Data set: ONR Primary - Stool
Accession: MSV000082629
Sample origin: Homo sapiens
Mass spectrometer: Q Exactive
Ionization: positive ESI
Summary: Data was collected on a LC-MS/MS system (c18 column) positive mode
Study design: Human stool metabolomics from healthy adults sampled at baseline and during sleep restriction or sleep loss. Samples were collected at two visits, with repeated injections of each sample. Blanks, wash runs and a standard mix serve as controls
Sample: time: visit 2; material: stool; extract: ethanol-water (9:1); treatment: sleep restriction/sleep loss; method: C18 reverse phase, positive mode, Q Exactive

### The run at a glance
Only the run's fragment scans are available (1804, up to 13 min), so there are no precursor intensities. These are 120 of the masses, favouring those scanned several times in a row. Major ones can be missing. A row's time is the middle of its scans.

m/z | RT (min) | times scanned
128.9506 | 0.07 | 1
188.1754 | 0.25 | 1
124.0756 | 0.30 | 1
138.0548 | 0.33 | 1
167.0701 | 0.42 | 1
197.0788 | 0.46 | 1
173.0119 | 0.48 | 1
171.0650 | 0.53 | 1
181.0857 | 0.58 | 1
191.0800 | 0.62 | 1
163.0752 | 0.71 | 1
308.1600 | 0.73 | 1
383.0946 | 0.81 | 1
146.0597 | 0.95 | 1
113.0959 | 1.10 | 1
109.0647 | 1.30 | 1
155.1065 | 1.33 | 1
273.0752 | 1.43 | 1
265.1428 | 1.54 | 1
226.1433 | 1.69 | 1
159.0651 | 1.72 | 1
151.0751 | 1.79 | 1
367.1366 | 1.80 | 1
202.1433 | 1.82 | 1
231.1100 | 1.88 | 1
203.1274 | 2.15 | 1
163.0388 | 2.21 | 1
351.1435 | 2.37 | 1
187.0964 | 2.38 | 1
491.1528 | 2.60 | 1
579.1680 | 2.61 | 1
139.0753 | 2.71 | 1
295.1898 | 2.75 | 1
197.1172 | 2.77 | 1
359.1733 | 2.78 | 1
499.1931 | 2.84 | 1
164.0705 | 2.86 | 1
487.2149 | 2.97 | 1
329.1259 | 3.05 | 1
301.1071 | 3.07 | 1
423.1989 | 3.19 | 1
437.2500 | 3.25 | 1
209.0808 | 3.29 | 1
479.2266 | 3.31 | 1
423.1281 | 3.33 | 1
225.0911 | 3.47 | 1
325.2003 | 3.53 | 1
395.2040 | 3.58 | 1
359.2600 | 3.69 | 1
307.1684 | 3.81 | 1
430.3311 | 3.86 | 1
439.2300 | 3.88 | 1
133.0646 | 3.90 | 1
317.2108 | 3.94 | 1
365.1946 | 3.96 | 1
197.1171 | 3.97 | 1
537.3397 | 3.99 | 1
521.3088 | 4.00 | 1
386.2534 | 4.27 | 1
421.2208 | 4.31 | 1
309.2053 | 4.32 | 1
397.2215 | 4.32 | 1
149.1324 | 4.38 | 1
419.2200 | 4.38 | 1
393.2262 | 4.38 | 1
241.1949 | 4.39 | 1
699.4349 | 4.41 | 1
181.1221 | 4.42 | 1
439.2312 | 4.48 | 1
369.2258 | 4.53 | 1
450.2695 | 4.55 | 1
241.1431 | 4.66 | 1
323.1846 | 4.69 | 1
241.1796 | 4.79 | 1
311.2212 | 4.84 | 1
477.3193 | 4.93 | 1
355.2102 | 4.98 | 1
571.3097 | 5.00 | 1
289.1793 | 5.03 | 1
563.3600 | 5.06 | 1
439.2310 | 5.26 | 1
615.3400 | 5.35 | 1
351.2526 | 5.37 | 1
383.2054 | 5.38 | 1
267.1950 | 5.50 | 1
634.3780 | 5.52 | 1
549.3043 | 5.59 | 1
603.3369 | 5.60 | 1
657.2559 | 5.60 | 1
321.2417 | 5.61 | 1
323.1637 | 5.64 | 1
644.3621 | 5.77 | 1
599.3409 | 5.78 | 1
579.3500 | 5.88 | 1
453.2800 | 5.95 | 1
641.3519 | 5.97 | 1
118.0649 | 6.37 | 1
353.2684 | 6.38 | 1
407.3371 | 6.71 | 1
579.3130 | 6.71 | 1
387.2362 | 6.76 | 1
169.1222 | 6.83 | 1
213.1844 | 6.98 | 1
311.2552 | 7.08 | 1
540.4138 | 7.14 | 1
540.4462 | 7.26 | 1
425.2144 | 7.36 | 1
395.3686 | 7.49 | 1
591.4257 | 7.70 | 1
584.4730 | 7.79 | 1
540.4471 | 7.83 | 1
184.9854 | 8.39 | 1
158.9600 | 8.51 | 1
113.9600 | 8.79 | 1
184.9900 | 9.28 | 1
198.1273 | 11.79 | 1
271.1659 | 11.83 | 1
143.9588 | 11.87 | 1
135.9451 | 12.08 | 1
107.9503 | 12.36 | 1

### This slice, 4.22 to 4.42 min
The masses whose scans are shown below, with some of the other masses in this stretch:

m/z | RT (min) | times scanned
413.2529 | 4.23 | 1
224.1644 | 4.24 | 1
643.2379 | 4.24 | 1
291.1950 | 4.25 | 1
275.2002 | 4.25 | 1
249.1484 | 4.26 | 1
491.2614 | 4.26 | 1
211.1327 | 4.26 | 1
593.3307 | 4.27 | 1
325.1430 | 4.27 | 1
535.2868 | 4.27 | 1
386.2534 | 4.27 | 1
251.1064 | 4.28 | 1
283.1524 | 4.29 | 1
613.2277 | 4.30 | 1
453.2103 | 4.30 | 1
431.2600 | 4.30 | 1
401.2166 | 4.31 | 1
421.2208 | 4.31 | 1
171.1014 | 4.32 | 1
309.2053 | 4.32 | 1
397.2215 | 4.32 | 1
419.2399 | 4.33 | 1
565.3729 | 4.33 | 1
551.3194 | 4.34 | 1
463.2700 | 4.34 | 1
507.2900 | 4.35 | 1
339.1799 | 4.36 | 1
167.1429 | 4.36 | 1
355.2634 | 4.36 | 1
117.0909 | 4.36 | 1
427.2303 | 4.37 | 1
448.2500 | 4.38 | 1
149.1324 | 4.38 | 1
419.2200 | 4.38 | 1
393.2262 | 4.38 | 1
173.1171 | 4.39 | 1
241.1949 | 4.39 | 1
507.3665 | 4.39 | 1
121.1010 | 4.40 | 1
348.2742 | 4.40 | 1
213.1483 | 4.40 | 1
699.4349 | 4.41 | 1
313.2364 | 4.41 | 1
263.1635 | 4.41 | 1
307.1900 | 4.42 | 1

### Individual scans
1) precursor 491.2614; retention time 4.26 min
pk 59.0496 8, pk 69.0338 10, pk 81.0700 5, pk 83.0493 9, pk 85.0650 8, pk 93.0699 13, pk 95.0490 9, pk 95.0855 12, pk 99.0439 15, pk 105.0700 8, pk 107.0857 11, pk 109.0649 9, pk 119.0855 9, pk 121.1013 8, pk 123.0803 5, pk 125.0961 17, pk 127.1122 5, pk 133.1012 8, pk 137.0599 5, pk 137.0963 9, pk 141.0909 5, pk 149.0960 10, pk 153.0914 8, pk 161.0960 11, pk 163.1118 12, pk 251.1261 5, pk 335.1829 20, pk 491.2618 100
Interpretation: Best ion formula, uncertain: C25H40NaO8+. (p = 0.59).
Annotated peaks:
  491.2618 = C25H40NaO8+ precursor
  335.1829 = C17H28NaO5+
  251.1261 = C12H20NaO4+
  163.1118 = C11H15O+
  161.0960 = C11H13O+
  153.0914 = C9H13O2+
  149.0960 = C10H13O+
  141.0909 = C8H13O2+
  137.0963 = C9H13O+
  137.0599 = C8H9O2+
  133.1012 = C10H13+
  127.1122 = C8H15O+
  119.0855 = C9H11+
  109.0649 = C7H9O+
  107.0857 = C8H11+
  105.0700 = C8H9+
  99.0439 = C5H7O2+
  95.0855 = C7H11+
  95.0490 = C6H7O+
  93.0699 = C7H9+
  85.0650 = C5H9O+
  83.0493 = C5H7O+
  81.0700 = C6H9+
  69.0338 = C4H5O+
  59.0496 = C3H7O+

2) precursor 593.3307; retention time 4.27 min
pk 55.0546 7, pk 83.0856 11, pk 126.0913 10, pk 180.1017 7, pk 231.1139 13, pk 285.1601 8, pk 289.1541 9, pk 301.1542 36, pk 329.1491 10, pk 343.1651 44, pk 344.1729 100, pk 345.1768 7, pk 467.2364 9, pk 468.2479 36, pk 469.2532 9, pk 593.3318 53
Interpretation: Likely formula C33H44N4O6 ([M+H]+, ion C33H45N4O6+). (p = 0.86). Class: Tetrapyrroles and derivatives.
Possible structures for C33H44N4O6 [M+H]+ (probability):
  0.16 CCC1=C(C)C(Cc2[nH]c(C=C3N=C(CC4NC(=O)C(C)C4CC)C(C)=C3CCC(=O)O)c(CCC(=O)O)c2C)NC1=O (in silico)
  0.84 other
Annotated peaks:
  593.3318 = C33H45N4O6+ precursor
  468.2479 = C26H34N3O5+
  344.1729 = C19H24N2O4+•
  343.1651 = C19H23N2O4+
  329.1491 = C18H21N2O4+
  301.1542 = C17H21N2O3+
  289.1541 = C16H21N2O3+
  285.1601 = C17H21N2O2+
  180.1017 = C10H14NO2+
  126.0913 = C7H12NO+
  83.0856 = C6H11+
  55.0546 = C4H7+

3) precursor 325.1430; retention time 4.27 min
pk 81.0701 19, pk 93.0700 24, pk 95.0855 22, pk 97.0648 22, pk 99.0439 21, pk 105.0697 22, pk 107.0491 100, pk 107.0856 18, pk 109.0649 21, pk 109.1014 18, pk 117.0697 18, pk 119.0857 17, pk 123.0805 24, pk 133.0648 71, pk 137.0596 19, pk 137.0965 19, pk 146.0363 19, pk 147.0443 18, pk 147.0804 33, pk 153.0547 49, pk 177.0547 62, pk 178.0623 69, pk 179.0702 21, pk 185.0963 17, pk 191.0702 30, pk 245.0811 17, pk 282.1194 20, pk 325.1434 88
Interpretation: Best ion formula, uncertain: C20H21O4+. This scan alone may not settle the call. (p = 0.79).
Annotated peaks:
  325.1434 = C20H21O4+ precursor
  245.0811 = C14H13O4+ (loss of C6H8)
  191.0702 = C11H11O3+
  185.0963 = C13H13O+
  179.0702 = C10H11O3+
  178.0623 = C10H10O3+•
  177.0547 = C10H9O3+
  153.0547 = C8H9O3+
  147.0804 = C10H11O+
  147.0443 = C9H7O2+
  146.0363 = C9H6O2+•
  137.0965 = C9H13O+
  137.0596 = C8H9O2+
  133.0648 = C9H9O+
  119.0857 = C9H11+
  117.0697 = C9H9+
  109.1014 = C8H13+
  109.0649 = C7H9O+
  107.0856 = C8H11+
  107.0491 = C7H7O+
  105.0697 = C8H9+
  99.0439 = C5H7O2+
  97.0648 = C6H9O+
  95.0855 = C7H11+
  93.0700 = C7H9+
  81.0701 = C6H9+

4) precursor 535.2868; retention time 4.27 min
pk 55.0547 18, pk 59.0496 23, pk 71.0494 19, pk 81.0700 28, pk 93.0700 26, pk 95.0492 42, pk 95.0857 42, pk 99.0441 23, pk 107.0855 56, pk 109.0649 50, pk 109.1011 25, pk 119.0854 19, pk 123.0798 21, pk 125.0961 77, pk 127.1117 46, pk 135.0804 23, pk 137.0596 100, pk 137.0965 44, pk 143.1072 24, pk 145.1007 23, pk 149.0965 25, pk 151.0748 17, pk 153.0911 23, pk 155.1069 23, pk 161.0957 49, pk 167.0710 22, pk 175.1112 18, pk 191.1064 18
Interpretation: Fragments with one fitting formula: 161.0957 C11H13O+, 155.1069 C9H15O2+, 153.0911 C9H13O2+, 149.0965 C10H13O+, 145.1007 C11H13+, 137.0965 C9H13O+, 127.1117 C8H15O+, 119.0854 C9H11+, 109.1011 C8H13+, 109.0649 C7H9O+, 107.0855 C8H11+, 99.0441 C5H7O2+, 95.0857 C7H11+, 95.0492 C6H7O+, 93.0700 C7H9+, 81.0700 C6H9+, 71.0494 C4H7O+, 59.0496 C3H7O+. Ranked ion formulas (unconfirmed): C27H44NaO9+ 0.23. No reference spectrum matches.

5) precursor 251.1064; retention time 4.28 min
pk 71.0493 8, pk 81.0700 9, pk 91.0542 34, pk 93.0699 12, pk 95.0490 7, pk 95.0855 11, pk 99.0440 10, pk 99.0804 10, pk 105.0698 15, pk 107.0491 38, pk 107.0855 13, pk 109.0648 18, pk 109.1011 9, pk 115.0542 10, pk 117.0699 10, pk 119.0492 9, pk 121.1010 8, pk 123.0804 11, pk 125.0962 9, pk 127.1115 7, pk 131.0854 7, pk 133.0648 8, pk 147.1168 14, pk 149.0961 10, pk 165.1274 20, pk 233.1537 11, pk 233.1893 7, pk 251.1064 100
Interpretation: Best ion formula, uncertain: C17H15O2+. Another ion of the same compound would help confirm this. (p = 0.87).
Annotated peaks:
  251.1064 = C17H15O2+ precursor
  133.0648 = C9H9O+
  131.0854 = C10H11+
  119.0492 = C8H7O+
  117.0699 = C9H9+
  115.0542 = C9H7+
  109.0648 = C7H9O+
  107.0491 = C7H7O+
  105.0698 = C8H9+
  99.0440 = C5H7O2+
  95.0490 = C6H7O+
  93.0699 = C7H9+
  91.0542 = C7H7+
  81.0700 = C6H9+
  71.0493 = C4H7O+

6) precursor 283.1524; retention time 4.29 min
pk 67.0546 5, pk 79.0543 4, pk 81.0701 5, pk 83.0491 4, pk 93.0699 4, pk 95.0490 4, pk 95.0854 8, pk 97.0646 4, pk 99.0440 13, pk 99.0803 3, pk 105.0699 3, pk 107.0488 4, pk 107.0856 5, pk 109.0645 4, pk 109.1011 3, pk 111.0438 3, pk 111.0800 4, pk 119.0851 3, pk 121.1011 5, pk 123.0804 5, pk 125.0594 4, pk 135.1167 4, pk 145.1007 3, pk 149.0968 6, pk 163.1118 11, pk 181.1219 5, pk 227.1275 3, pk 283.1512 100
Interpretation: Fragments with one fitting formula: 163.1118 C11H15O+, 135.1167 C10H15+, 125.0594 C7H9O2+, 119.0851 C9H11+, 111.0800 C7H11O+, 111.0438 C6H7O2+, 109.1011 C8H13+, 109.0645 C7H9O+, 107.0856 C8H11+, 107.0488 C7H7O+, 105.0699 C8H9+, 99.0803 C6H11O+, 99.0440 C5H7O2+, 97.0646 C6H9O+, 95.0854 C7H11+, 95.0490 C6H7O+, 93.0699 C7H9+, 83.0491 C5H7O+, 81.0701 C6H9+, 79.0543 C6H7+, 67.0546 C5H7+. No formula scored well. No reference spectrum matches.

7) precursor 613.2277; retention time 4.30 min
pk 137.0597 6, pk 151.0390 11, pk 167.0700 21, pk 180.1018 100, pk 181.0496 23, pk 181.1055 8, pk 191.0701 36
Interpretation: Best ion formula, uncertain: C32H37O12+. Much of the strong signal is not assigned to this ion.

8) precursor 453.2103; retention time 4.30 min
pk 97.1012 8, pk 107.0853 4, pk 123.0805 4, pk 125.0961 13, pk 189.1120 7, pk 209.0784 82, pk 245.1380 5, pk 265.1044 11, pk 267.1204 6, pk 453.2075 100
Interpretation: Likely formula C21H34O9 ([M+Na]+, ion C21H34NaO9+). (p = 0.89).
Annotated peaks:
  453.2075 = C21H34NaO9+ precursor
  267.1204 = C12H20NaO5+
  265.1044 = C12H18NaO5+
  245.1380 = C12H21O5+
  209.0784 = C9H14NaO4+
  189.1120 = C9H17O4+
  107.0853 = C8H11+
  97.1012 = C7H13+

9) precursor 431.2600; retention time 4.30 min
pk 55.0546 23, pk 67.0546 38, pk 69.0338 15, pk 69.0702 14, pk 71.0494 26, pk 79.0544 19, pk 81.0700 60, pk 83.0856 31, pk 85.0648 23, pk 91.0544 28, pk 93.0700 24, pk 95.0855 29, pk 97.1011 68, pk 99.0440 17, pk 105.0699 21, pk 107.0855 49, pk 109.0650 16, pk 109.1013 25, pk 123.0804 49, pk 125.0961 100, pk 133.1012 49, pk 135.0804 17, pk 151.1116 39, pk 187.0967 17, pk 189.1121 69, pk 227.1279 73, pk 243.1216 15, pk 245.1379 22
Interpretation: Fragments with one fitting formula: 151.1116 C10H15O+, 133.1012 C10H13+, 109.1013 C8H13+, 109.0650 C7H9O+, 107.0855 C8H11+, 105.0699 C8H9+, 99.0440 C5H7O2+, 97.1011 C7H13+, 95.0855 C7H11+, 93.0700 C7H9+, 91.0544 C7H7+, 85.0648 C5H9O+, 83.0856 C6H11+, 81.0700 C6H9+, 79.0544 C6H7+, 71.0494 C4H7O+, 69.0702 C5H9+, 69.0338 C4H5O+, 67.0546 C5H7+, 55.0546 C4H7+. Commonly read as 91.0544 (benzyl or tropylium), though other structures fit. No formula scored well. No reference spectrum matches.

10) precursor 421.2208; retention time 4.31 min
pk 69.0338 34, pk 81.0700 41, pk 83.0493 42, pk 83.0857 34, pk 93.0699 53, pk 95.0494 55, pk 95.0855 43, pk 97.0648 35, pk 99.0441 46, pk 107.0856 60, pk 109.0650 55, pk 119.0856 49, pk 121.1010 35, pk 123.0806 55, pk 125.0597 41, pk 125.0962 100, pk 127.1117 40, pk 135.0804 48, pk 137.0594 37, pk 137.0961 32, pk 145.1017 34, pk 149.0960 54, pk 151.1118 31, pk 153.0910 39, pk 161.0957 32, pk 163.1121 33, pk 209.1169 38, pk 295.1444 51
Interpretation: Fragments with one fitting formula: 163.1121 C11H15O+, 161.0957 C11H13O+, 153.0910 C9H13O2+, 151.1118 C10H15O+, 149.0960 C10H13O+, 137.0961 C9H13O+, 127.1117 C8H15O+, 125.0597 C7H9O2+, 119.0856 C9H11+, 109.0650 C7H9O+, 107.0856 C8H11+, 99.0441 C5H7O2+, 97.0648 C6H9O+, 95.0855 C7H11+, 95.0494 C6H7O+, 93.0699 C7H9+, 83.0857 C6H11+, 83.0493 C5H7O+, 81.0700 C6H9+, 69.0338 C4H5O+. Ranked ion formulas (unconfirmed): C23H33O7+ 0.31. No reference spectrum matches. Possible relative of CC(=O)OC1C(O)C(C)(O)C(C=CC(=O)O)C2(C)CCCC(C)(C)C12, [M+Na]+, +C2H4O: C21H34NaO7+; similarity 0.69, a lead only.

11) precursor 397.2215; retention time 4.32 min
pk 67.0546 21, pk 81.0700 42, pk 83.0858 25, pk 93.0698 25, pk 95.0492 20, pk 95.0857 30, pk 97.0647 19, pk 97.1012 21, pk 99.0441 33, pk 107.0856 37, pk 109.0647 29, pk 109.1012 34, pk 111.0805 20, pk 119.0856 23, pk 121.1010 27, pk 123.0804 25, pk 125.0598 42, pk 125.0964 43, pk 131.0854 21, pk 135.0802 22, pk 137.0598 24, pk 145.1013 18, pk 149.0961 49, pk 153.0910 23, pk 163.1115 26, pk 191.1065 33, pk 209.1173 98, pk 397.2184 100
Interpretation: Ranked ion formulas (unconfirmed): C21H33O7+ 0.89. Assuming C21H33O7+: assigned ions: 209.1173 C12H17O3+, 191.1065 C12H15O2+, 163.1115 C11H15O+, 153.0910 C9H13O2+, 149.0961 C10H13O+, 145.1013 C11H13+, 137.0598 C8H9O2+, 131.0854 C10H11+, 125.0598 C7H9O2+, 119.0856 C9H11+, 111.0805 C7H11O+, 109.1012 C8H13+, 109.0647 C7H9O+, 107.0856 C8H11+, 99.0441 C5H7O2+, 97.1012 C7H13+, 97.0647 C6H9O+, 95.0857 C7H11+, 95.0492 C6H7O+, 93.0698 C7H9+, 83.0858 C6H11+, 81.0700 C6H9+, 67.0546 C5H7+. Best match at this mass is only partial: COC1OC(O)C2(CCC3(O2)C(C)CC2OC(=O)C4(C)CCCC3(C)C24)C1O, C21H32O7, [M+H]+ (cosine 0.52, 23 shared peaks).

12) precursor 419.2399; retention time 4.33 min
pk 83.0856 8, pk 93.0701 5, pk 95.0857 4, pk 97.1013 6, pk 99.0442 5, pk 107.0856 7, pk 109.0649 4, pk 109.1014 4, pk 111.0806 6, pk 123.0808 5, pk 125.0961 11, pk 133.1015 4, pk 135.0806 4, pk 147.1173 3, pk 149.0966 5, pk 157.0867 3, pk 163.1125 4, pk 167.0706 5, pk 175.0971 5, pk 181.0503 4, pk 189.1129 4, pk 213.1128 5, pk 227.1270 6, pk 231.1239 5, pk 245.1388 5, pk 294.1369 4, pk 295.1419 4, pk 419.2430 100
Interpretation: Fragments with one fitting formula: 167.0706 C9H11O3+, 147.1173 C11H15+, 133.1015 C10H13+, 111.0806 C7H11O+, 109.1014 C8H13+, 109.0649 C7H9O+, 107.0856 C8H11+, 99.0442 C5H7O2+, 97.1013 C7H13+, 95.0857 C7H11+, 93.0701 C7H9+, 83.0856 C6H11+. No formula scored well. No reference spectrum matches.

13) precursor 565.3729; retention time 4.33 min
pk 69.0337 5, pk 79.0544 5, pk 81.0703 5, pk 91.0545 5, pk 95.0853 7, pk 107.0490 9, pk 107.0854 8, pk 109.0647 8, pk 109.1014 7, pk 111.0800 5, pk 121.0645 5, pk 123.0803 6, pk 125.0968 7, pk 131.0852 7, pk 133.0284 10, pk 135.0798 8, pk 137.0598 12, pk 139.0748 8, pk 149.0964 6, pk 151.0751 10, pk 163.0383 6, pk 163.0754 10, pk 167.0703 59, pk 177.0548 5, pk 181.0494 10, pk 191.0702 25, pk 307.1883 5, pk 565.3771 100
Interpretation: Ranked ion formulas (unconfirmed): C32H53O8+ 0.82. If right, neutral C32H52O8, [M+H]+. Assuming C32H53O8+: fragment formulas: 191.0702 C11H11O3+, 181.0494 C9H9O4+, 177.0548 C10H9O3+, 167.0703 C9H11O3+, 163.0754 C10H11O2+, 163.0383 C9H7O3+, 151.0751 C9H11O2+, 149.0964 C10H13O+, 139.0748 C8H11O2+, 137.0598 C8H9O2+, 133.0284 C8H5O2+, 131.0852 C10H11+, 121.0645 C8H9O+, 111.0800 C7H11O+, 109.1014 C8H13+, 109.0647 C7H9O+, 107.0854 C8H11+, 107.0490 C7H7O+, 95.0853 C7H11+, 91.0545 C7H7+, 81.0703 C6H9+, 79.0544 C6H7+, 69.0337 C4H5O+. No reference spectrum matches.

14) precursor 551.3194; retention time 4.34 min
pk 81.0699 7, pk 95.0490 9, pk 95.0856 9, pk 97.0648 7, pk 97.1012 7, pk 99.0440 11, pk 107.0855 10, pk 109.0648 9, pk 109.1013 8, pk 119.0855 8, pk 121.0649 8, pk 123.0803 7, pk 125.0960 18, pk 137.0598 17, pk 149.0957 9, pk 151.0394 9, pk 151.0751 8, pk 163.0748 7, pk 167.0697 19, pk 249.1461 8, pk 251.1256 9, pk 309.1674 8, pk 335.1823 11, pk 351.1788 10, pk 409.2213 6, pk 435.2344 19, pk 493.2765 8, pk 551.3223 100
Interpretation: Fragments with one fitting formula: 149.0957 C10H13O+, 137.0598 C8H9O2+, 121.0649 C8H9O+, 119.0855 C9H11+, 109.1013 C8H13+, 109.0648 C7H9O+, 107.0855 C8H11+, 99.0440 C5H7O2+, 97.1012 C7H13+, 97.0648 C6H9O+, 95.0856 C7H11+, 95.0490 C6H7O+, 81.0699 C6H9+. No formula scored well. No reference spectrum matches.

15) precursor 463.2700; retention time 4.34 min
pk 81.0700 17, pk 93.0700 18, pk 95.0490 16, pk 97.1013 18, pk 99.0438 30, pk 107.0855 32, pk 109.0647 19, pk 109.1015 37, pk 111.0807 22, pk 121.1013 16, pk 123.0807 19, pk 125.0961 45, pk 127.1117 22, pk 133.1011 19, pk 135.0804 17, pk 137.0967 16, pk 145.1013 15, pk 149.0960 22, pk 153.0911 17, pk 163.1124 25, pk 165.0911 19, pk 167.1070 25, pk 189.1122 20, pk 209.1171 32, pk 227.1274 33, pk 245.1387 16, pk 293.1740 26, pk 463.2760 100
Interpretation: Fragments with one fitting formula: 167.1070 C10H15O2+, 165.0911 C10H13O2+, 153.0911 C9H13O2+, 149.0960 C10H13O+, 145.1013 C11H13+, 133.1011 C10H13+, 127.1117 C8H15O+, 111.0807 C7H11O+, 109.1015 C8H13+, 109.0647 C7H9O+, 107.0855 C8H11+, 99.0438 C5H7O2+, 97.1013 C7H13+, 95.0490 C6H7O+, 93.0700 C7H9+, 81.0700 C6H9+. No formula scored well. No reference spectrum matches.

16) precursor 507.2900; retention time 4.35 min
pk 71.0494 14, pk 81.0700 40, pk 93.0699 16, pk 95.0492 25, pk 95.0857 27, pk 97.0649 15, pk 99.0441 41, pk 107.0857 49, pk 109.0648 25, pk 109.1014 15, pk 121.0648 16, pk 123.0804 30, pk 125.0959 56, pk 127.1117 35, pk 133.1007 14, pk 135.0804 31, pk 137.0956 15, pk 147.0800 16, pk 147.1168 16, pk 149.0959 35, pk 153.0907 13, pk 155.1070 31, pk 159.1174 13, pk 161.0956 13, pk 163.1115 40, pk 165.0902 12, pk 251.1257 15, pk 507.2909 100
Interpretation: Fragments with one fitting formula: 163.1115 C11H15O+, 161.0956 C11H13O+, 155.1070 C9H15O2+, 149.0959 C10H13O+, 147.1168 C11H15+, 147.0800 C10H11O+, 137.0956 C9H13O+, 133.1007 C10H13+, 127.1117 C8H15O+, 121.0648 C8H9O+, 109.1014 C8H13+, 109.0648 C7H9O+, 107.0857 C8H11+, 99.0441 C5H7O2+, 97.0649 C6H9O+, 95.0857 C7H11+, 95.0492 C6H7O+, 93.0699 C7H9+, 81.0700 C6H9+, 71.0494 C4H7O+. Ranked ion formulas (unconfirmed): C23H43N2O10+ 0.42; C35H39O3+ 0.19. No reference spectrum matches.

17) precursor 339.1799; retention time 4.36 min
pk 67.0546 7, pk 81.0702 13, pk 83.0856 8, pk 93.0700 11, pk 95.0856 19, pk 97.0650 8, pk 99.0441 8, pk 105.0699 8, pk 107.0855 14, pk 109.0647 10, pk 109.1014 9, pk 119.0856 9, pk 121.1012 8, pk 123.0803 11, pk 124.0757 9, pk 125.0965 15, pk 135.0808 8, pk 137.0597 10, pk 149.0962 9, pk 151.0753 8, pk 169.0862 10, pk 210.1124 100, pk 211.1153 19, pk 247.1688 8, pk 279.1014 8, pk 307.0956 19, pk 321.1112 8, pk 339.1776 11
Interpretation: Best ion formula, uncertain: C18H27O6+. Another ion of the same compound would help confirm this.

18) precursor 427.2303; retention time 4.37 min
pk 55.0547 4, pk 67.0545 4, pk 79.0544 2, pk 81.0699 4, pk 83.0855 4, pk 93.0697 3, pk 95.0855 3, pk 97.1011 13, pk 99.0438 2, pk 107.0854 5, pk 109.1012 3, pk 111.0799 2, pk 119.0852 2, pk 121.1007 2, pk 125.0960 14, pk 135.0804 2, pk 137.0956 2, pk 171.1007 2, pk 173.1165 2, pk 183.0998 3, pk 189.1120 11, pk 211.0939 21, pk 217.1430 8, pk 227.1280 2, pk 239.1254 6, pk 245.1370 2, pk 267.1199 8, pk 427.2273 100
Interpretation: Fragments with one fitting formula: 137.0956 C9H13O+, 119.0852 C9H11+, 111.0799 C7H11O+, 109.1012 C8H13+, 107.0854 C8H11+, 99.0438 C5H7O2+, 97.1011 C7H13+, 95.0855 C7H11+, 93.0697 C7H9+, 83.0855 C6H11+, 81.0699 C6H9+, 79.0544 C6H7+, 67.0545 C5H7+, 55.0547 C4H7+. No formula scored well. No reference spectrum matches.

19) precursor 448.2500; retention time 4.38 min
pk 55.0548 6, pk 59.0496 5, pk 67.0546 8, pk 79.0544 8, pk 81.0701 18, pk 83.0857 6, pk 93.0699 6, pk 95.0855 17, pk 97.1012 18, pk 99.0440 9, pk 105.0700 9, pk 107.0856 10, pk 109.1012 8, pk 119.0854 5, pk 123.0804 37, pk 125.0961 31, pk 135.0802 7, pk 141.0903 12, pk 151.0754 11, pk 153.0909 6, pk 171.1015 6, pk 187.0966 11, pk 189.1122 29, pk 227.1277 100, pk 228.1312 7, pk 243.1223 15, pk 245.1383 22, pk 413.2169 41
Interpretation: Fragments with one fitting formula: 171.1015 C9H15O3+, 153.0909 C9H13O2+, 151.0754 C9H11O2+, 119.0854 C9H11+, 109.1012 C8H13+, 107.0856 C8H11+, 105.0700 C8H9+, 99.0440 C5H7O2+, 97.1012 C7H13+, 95.0855 C7H11+, 93.0699 C7H9+, 83.0857 C6H11+, 81.0701 C6H9+, 79.0544 C6H7+, 67.0546 C5H7+, 59.0496 C3H7O+. No formula scored well. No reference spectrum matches.

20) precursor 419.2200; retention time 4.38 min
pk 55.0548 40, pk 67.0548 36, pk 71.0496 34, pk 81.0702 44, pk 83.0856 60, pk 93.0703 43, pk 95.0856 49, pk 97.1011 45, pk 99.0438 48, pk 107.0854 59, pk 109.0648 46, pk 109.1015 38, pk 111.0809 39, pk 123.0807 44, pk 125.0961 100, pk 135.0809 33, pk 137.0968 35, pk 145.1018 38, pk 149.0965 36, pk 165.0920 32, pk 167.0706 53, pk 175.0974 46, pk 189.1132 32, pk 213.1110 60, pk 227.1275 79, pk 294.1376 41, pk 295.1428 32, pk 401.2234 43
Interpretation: Fragments with one fitting formula: 167.0706 C9H11O3+, 149.0965 C10H13O+, 111.0809 C7H11O+, 109.1015 C8H13+, 109.0648 C7H9O+, 107.0854 C8H11+, 99.0438 C5H7O2+, 97.1011 C7H13+, 95.0856 C7H11+, 93.0703 C7H9+, 83.0856 C6H11+, 81.0702 C6H9+, 71.0496 C4H7O+. Ranked ion formulas (unconfirmed): C22H32ClN4O2+ 0.21. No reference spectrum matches. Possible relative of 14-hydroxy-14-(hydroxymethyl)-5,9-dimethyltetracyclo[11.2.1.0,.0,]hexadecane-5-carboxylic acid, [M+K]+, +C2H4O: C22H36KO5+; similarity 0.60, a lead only.

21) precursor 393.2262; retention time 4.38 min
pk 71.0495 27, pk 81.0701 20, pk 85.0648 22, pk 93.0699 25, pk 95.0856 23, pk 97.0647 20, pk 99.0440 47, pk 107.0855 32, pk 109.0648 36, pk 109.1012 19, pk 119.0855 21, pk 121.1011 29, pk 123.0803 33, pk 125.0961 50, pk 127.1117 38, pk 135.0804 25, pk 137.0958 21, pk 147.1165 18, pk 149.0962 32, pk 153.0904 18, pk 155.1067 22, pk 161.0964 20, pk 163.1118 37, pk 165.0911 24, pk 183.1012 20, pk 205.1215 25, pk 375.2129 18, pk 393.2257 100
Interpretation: Best ion formula, uncertain: C20H34NaO6+. (p = 0.78).
Annotated peaks:
  393.2257 = C20H34NaO6+ precursor
  205.1215 = C13H17O2+
  183.1012 = C10H15O3+
  165.0911 = C10H13O2+
  163.1118 = C11H15O+
  161.0964 = C11H13O+
  155.1067 = C9H15O2+
  153.0904 = C9H13O2+
  149.0962 = C10H13O+
  147.1165 = C11H15+
  137.0958 = C9H13O+
  127.1117 = C8H15O+
  119.0855 = C9H11+
  109.1012 = C8H13+
  109.0648 = C7H9O+
  107.0855 = C8H11+
  99.0440 = C5H7O2+
  97.0647 = C6H9O+
  95.0856 = C7H11+
  93.0699 = C7H9+
  85.0648 = C5H9O+
  81.0701 = C6H9+
  71.0495 = C4H7O+

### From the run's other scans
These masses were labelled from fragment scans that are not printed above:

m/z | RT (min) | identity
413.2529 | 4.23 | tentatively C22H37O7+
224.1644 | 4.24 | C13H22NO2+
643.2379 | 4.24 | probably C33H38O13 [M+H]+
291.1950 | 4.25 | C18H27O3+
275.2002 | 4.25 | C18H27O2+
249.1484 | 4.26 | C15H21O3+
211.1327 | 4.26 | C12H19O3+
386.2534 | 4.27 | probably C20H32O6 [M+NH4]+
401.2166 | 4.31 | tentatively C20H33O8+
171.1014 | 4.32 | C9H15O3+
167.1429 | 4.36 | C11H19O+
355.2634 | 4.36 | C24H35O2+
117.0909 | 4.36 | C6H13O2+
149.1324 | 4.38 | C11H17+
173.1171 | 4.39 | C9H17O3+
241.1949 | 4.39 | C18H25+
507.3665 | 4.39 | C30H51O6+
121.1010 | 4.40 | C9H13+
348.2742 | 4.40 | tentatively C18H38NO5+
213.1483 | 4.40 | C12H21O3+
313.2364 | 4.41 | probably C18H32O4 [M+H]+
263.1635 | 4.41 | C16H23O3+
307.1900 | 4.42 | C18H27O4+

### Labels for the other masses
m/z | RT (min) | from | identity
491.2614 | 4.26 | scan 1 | tentatively C25H40NaO8+
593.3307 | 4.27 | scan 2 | probably C33H44N4O6 [M+H]+
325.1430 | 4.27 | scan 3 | tentatively C20H21O4+
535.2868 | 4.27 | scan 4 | not assigned
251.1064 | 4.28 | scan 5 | tentatively C17H15O2+
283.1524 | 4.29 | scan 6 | not assigned
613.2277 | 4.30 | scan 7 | tentatively C32H37O12+ (the spectrum may be mixed)
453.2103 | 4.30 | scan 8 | probably C21H34O9 [M+Na]+
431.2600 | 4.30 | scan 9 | not assigned
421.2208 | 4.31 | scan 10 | not assigned
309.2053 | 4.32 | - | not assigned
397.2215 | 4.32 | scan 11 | not assigned
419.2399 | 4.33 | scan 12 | not assigned
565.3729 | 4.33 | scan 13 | not assigned
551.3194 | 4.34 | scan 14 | not assigned
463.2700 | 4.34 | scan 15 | not assigned
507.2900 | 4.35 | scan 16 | not assigned
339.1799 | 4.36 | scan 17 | tentatively C18H27O6+
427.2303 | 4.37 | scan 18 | not assigned
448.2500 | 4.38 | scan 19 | not assigned
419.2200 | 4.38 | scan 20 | not assigned
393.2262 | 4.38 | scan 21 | tentatively C20H34NaO6+
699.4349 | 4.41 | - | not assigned